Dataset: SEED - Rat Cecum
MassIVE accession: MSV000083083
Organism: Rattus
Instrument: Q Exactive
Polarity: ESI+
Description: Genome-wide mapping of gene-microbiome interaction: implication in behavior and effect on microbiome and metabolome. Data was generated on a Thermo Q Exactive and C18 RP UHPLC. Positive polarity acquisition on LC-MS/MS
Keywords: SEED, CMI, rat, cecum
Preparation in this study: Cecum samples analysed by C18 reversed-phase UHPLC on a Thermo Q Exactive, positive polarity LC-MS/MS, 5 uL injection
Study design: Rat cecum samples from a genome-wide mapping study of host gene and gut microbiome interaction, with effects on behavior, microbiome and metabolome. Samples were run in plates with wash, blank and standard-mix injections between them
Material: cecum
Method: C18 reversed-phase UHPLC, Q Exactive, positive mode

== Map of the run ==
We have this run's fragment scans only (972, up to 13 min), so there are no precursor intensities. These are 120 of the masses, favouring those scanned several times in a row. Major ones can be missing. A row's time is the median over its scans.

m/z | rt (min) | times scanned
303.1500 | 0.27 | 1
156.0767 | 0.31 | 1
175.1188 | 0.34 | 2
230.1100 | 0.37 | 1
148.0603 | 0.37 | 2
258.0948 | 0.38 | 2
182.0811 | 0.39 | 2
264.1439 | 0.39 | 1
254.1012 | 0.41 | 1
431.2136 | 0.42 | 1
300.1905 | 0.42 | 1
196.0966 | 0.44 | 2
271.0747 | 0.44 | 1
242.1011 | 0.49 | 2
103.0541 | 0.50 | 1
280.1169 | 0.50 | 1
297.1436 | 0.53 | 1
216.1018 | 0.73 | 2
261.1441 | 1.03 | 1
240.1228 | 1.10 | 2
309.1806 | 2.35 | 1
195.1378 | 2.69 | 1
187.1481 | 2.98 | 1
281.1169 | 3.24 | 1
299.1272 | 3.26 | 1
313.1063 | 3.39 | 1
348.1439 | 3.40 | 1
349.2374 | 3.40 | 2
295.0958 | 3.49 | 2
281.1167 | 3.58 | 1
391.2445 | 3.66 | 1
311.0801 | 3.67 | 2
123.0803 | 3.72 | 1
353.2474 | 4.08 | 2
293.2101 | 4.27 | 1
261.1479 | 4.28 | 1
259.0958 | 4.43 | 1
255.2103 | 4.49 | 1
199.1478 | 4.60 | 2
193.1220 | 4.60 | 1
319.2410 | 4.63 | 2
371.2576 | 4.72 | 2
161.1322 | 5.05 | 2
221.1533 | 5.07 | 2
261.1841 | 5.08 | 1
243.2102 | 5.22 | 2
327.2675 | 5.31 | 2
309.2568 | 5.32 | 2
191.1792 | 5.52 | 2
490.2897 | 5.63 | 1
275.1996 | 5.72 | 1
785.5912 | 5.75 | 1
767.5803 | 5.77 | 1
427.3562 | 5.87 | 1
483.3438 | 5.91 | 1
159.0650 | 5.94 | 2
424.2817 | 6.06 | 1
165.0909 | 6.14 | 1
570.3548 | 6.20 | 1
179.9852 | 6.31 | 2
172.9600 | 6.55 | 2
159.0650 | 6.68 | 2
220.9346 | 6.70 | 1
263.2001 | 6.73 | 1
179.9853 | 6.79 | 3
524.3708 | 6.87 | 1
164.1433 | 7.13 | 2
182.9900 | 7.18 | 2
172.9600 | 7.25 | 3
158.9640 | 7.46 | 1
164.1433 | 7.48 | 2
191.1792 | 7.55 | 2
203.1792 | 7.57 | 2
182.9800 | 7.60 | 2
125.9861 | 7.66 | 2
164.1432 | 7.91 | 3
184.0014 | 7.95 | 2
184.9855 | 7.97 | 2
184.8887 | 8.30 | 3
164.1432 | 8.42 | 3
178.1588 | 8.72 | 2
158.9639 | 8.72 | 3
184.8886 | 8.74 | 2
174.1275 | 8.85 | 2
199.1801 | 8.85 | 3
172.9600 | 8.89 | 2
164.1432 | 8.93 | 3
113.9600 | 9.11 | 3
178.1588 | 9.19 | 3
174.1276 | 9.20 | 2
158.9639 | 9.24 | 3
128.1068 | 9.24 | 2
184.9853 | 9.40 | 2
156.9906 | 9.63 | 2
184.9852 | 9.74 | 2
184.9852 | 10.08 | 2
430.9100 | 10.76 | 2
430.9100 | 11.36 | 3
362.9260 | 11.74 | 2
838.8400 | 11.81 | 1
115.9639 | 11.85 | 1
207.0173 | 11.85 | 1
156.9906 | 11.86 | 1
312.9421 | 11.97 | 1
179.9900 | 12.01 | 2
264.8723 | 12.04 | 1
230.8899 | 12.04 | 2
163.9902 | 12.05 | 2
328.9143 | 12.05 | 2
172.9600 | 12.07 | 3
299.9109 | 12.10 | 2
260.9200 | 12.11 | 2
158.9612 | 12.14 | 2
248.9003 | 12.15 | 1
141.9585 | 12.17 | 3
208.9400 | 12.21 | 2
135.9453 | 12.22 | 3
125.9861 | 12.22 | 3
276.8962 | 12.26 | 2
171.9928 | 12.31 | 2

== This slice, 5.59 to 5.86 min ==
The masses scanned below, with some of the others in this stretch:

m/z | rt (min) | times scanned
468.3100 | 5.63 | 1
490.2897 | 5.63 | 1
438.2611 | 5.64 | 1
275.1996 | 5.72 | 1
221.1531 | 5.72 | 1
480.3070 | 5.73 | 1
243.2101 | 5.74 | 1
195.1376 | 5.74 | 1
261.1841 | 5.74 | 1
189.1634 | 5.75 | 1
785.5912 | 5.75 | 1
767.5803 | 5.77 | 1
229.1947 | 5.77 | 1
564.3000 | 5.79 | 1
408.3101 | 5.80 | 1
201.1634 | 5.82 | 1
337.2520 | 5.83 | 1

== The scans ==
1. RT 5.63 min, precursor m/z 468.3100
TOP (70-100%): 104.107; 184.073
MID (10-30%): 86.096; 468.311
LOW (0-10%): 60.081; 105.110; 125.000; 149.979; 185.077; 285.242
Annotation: [M+H]+ of LPC 14:0, C22H46NO7P (rule-based lipid annotation).
Peaks: m/z 60.081 C3H10N+; m/z 86.096 C5H12N+; m/z 104.107 C5H14NO+; m/z 125.000 C2H6O4P+; m/z 184.073 C5H15NO4P+; m/z 285.242 C17H33O3+; m/z 468.311 C22H47NO7P+ precursor

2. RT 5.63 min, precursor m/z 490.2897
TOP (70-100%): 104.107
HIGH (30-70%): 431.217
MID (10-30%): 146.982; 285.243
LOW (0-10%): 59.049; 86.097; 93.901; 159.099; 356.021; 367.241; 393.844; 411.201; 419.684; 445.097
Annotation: LPC 14:0, C22H46NO7P, [M+Na]+ (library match). (lysophosphatidylcholine).
Peaks: m/z 86.097 C5H12N+; m/z 104.107 C5H14NO+; m/z 146.982 C2H5NaO4P+; m/z 285.243 C17H33O3+; m/z 431.217 C19H37NaO7P+ (C3H9N lost)

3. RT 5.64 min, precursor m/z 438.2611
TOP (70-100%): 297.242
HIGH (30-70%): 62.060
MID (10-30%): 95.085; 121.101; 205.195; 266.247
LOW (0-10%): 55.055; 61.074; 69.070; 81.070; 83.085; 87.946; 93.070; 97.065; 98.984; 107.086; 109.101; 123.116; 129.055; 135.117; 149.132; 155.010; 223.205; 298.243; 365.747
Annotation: Lipid: LPE 15:1 (C20H40NO7P, [M+H]+).
Peaks: m/z 55.055 C4H7+; m/z 62.060 C2H8NO+; m/z 69.070 C5H9+; m/z 81.070 C6H9+; m/z 83.085 C6H11+; m/z 93.070 C7H9+; m/z 95.085 C7H11+; m/z 97.065 C6H9O+; m/z 98.984 H4O4P+; m/z 107.086 C8H11+; m/z 109.101 C8H13+; m/z 121.101 C9H13+; m/z 123.116 C9H15+; m/z 129.055 C6H9O3+; m/z 135.117 C10H15+; m/z 149.132 C11H17+; m/z 155.010 C3H8O5P+; m/z 205.195 C15H25+; m/z 223.205 C15H27O+; m/z 266.247 C17H32NO+; m/z 297.242 C18H33O3+

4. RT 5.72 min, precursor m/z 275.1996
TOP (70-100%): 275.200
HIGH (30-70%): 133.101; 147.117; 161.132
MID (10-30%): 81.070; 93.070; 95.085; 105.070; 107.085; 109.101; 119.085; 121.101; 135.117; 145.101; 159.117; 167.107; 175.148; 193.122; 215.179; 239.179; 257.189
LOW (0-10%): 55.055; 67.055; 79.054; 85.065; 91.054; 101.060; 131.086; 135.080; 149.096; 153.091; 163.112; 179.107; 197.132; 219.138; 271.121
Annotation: Composition C18H27O2+; not identified further. Class: Fatty Acyls.
Peaks: m/z 55.055 C4H7+; m/z 67.055 C5H7+; m/z 79.054 C6H7+; m/z 81.070 C6H9+; m/z 85.065 C5H9O+; m/z 91.054 C7H7+; m/z 93.070 C7H9+; m/z 95.085 C7H11+; m/z 101.060 C5H9O2+; m/z 105.070 C8H9+; m/z 107.085 C8H11+; m/z 109.101 C8H13+; m/z 119.085 C9H11+; m/z 121.101 C9H13+; m/z 131.086 C10H11+; m/z 133.101 C10H13+; m/z 135.080 C9H11O+; m/z 135.117 C10H15+; m/z 145.101 C11H13+; m/z 147.117 C11H15+; m/z 149.096 C10H13O+; m/z 153.091 C9H13O2+; m/z 159.117 C12H15+; m/z 161.132 C12H17+; m/z 163.112 C11H15O+; m/z 167.107 C10H15O2+; m/z 175.148 C13H19+; m/z 179.107 C11H15O2+ (C7H12 lost); m/z 193.122 C12H17O2+ (C6H10 lost); m/z 197.132 C15H17+; m/z 215.179 C16H23+ (C2H4O2 lost); m/z 219.138 C14H19O2+ (C4H8 lost); m/z 239.179 C18H23+ (2 H2O lost); m/z 257.189 C18H25O+ (H2O lost); m/z 275.200 C18H27O2+ precursor

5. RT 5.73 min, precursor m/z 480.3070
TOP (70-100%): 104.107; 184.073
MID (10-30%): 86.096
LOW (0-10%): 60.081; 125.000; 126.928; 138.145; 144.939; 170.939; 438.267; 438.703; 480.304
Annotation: Level 3: LPC 15:1 | C23H46NO7P | [M+H]+.
Peaks: m/z 86.096 C5H12N+; m/z 104.107 C5H14NO+; m/z 125.000 C2H6O4P+; m/z 184.073 C5H15NO4P+; m/z 480.304 C23H47NO7P+ precursor

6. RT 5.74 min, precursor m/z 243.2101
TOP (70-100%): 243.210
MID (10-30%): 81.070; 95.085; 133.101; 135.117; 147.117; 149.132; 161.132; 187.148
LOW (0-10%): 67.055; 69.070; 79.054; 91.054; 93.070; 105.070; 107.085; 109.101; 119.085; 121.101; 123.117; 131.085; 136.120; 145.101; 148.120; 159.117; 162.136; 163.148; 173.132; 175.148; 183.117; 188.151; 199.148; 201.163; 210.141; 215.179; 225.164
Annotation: Composition C18H27+; not identified further.
Peaks: m/z 67.055 C5H7+; m/z 69.070 C5H9+; m/z 79.054 C6H7+; m/z 81.070 C6H9+; m/z 91.054 C7H7+; m/z 93.070 C7H9+; m/z 95.085 C7H11+; m/z 105.070 C8H9+; m/z 107.085 C8H11+; m/z 109.101 C8H13+; m/z 119.085 C9H11+; m/z 121.101 C9H13+; m/z 123.117 C9H15+; m/z 131.085 C10H11+; m/z 133.101 C10H13+; m/z 135.117 C10H15+; m/z 145.101 C11H13+ (C7H14 lost); m/z 147.117 C11H15+ (C7H12 lost); m/z 149.132 C11H17+ (C7H10 lost); m/z 159.117 C12H15+ (C6H12 lost); m/z 161.132 C12H17+ (C6H10 lost); m/z 163.148 C12H19+ (C6H8 lost); m/z 173.132 C13H17+ (C5H10 lost); m/z 175.148 C13H19+ (C5H8 lost); m/z 187.148 C14H19+ (C4H8 lost); m/z 199.148 C15H19+ (C3H8 lost); m/z 201.163 C15H21+ (C3H6 lost); m/z 215.179 C16H23+ (C2H4 lost); m/z 243.210 C18H27+ precursor

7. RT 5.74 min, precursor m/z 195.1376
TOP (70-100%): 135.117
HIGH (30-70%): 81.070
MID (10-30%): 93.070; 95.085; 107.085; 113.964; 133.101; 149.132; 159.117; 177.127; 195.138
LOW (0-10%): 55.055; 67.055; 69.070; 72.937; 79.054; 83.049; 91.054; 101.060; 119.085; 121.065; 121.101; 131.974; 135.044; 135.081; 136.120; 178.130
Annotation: Composition C12H19O2+; not identified further. Class: Lactones.
Peaks: m/z 55.055 C4H7+; m/z 79.054 C6H7+; m/z 81.070 C6H9+; m/z 93.070 C7H9+; m/z 95.085 C7H11+; m/z 101.060 C5H9O2+ (C7H10 lost); m/z 107.085 C8H11+ (C4H8O2 lost); m/z 121.101 C9H13+ (C3H6O2 lost); m/z 133.101 C10H13+ (C2H6O2 lost); m/z 135.117 C10H15+ (C2H4O2 lost); m/z 149.132 C11H17+ (CH2O2 lost); m/z 159.117 C12H15+ (2 H2O lost); m/z 177.127 C12H17O+ (H2O lost); m/z 195.138 C12H19O2+ precursor

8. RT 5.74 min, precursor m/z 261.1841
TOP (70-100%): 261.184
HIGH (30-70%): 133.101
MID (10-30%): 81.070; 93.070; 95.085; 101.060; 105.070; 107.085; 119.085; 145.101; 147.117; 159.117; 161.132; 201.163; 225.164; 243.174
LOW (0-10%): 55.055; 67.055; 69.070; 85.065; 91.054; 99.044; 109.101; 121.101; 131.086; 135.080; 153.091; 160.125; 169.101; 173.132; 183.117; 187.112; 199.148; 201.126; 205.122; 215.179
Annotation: Composition C17H25O2+; not identified further. May be an in-source fragment.
Peaks: m/z 55.055 C4H7+; m/z 67.055 C5H7+; m/z 69.070 C5H9+; m/z 81.070 C6H9+; m/z 85.065 C5H9O+; m/z 91.054 C7H7+; m/z 93.070 C7H9+; m/z 95.085 C7H11+; m/z 99.044 C5H7O2+; m/z 101.060 C5H9O2+; m/z 105.070 C8H9+; m/z 107.085 C8H11+; m/z 109.101 C8H13+; m/z 119.085 C9H11+; m/z 121.101 C9H13+; m/z 131.086 C10H11+; m/z 133.101 C10H13+; m/z 135.080 C9H11O+; m/z 145.101 C11H13+; m/z 147.117 C11H15+; m/z 153.091 C9H13O2+; m/z 159.117 C12H15+; m/z 160.125 C12H16+•; m/z 161.132 C12H17+; m/z 173.132 C13H17+ (C4H8O2 lost); m/z 183.117 C14H15+; m/z 187.112 C13H15O+ (C4H10O lost); m/z 199.148 C15H19+ (C2H6O2 lost); m/z 201.126 C14H17O+ (C3H8O lost); m/z 201.163 C15H21+ (C2H4O2 lost); m/z 205.122 C13H17O2+ (C4H8 lost); m/z 215.179 C16H23+ (CH2O2 lost); m/z 225.164 C17H21+ (2 H2O lost); m/z 243.174 C17H23O+ (H2O lost); m/z 261.184 C17H25O2+ precursor

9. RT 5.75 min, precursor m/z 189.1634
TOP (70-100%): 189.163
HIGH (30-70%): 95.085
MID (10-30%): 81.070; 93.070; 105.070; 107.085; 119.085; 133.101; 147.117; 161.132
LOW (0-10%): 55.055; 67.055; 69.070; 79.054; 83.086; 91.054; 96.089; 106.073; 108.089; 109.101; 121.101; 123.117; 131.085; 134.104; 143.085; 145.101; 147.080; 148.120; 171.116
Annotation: Composition C14H21+; not identified further.
Peaks: m/z 67.055 C5H7+; m/z 79.054 C6H7+; m/z 81.070 C6H9+; m/z 91.054 C7H7+ (C7H14 lost); m/z 93.070 C7H9+ (C7H12 lost); m/z 95.085 C7H11+ (C7H10 lost); m/z 105.070 C8H9+ (C6H12 lost); m/z 107.085 C8H11+ (C6H10 lost); m/z 109.101 C8H13+ (C6H8 lost); m/z 119.085 C9H11+ (C5H10 lost); m/z 121.101 C9H13+ (C5H8 lost); m/z 131.085 C10H11+ (C4H10 lost); m/z 133.101 C10H13+ (C4H8 lost); m/z 145.101 C11H13+ (C3H8 lost); m/z 147.117 C11H15+ (C3H6 lost); m/z 161.132 C12H17+ (C2H4 lost); m/z 189.163 C14H21+ precursor

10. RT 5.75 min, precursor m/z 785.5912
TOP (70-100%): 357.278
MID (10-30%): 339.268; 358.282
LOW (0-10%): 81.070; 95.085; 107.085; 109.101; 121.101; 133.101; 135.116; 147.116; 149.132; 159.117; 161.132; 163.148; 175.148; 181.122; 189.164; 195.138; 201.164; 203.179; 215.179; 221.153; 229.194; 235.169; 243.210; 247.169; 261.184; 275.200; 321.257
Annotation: Composition C48H81O8+; not identified further. Class: Steroids and steroid derivatives.
Peaks: m/z 81.070 C6H9+; m/z 95.085 C7H11+; m/z 109.101 C8H13+; m/z 121.101 C9H13+; m/z 135.116 C10H15+; m/z 147.116 C11H15+; m/z 149.132 C11H17+; m/z 161.132 C12H17+; m/z 175.148 C13H19+; m/z 195.138 C12H19O2+; m/z 215.179 C16H23+; m/z 221.153 C14H21O2+; m/z 247.169 C16H23O2+; m/z 275.200 C18H27O2+; m/z 321.257 C24H33+; m/z 339.268 C24H35O+; m/z 357.278 C24H37O2+

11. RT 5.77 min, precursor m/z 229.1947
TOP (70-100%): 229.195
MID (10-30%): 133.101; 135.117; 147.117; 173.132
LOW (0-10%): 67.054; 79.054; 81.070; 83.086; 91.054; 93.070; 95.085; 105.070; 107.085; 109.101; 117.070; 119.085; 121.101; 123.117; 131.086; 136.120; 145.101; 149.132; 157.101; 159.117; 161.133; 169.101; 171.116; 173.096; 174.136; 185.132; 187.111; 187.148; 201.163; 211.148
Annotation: Composition C17H25+; not identified further.
Peaks: m/z 67.054 C5H7+; m/z 79.054 C6H7+; m/z 81.070 C6H9+; m/z 83.086 C6H11+; m/z 91.054 C7H7+; m/z 93.070 C7H9+; m/z 95.085 C7H11+; m/z 105.070 C8H9+; m/z 107.085 C8H11+; m/z 109.101 C8H13+; m/z 117.070 C9H9+; m/z 119.085 C9H11+; m/z 121.101 C9H13+; m/z 123.117 C9H15+; m/z 131.086 C10H11+ (C7H14 lost); m/z 133.101 C10H13+ (C7H12 lost); m/z 135.117 C10H15+ (C7H10 lost); m/z 145.101 C11H13+ (C6H12 lost); m/z 147.117 C11H15+ (C6H10 lost); m/z 149.132 C11H17+ (C6H8 lost); m/z 157.101 C12H13+ (C5H12 lost); m/z 159.117 C12H15+ (C5H10 lost); m/z 161.133 C12H17+ (C5H8 lost); m/z 171.116 C13H15+ (C4H10 lost); m/z 173.132 C13H17+ (C4H8 lost); m/z 185.132 C14H17+ (C3H8 lost); m/z 187.148 C14H19+ (C3H6 lost); m/z 201.163 C15H21+ (C2H4 lost); m/z 229.195 C17H25+ precursor

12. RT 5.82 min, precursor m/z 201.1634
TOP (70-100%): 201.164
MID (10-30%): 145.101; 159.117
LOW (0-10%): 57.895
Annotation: Composition C15H21+; not identified further.
Peaks: m/z 145.101 C11H13+ (C4H8 lost); m/z 159.117 C12H15+ (C3H6 lost); m/z 201.164 C15H21+ precursor

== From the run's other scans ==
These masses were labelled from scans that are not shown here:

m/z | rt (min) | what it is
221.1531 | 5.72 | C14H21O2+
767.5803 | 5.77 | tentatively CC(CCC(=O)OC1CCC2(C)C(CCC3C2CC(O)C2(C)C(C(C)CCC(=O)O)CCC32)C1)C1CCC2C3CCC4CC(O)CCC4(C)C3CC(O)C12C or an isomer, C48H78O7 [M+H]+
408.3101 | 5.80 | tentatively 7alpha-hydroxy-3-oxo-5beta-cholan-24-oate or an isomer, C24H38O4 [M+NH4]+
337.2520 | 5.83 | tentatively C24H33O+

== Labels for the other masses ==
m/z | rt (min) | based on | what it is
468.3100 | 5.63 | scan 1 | LPC 14:0, C22H46NO7P [M+H]+
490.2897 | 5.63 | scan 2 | putatively LPC 14:0, C22H46NO7P [M+Na]+
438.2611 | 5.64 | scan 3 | LPE 15:1, C20H40NO7P [M+H]+
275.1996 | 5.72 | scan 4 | C18H27O2+
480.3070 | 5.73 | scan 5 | LPC 15:1, C23H46NO7P [M+H]+
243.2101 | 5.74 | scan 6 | C18H27+
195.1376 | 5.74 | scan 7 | C12H19O2+
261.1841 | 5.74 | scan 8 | C17H25O2+
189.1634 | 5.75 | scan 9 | C14H21+
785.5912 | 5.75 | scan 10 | C48H81O8+
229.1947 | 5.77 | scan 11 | C17H25+
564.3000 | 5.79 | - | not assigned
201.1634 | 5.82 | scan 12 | C15H21+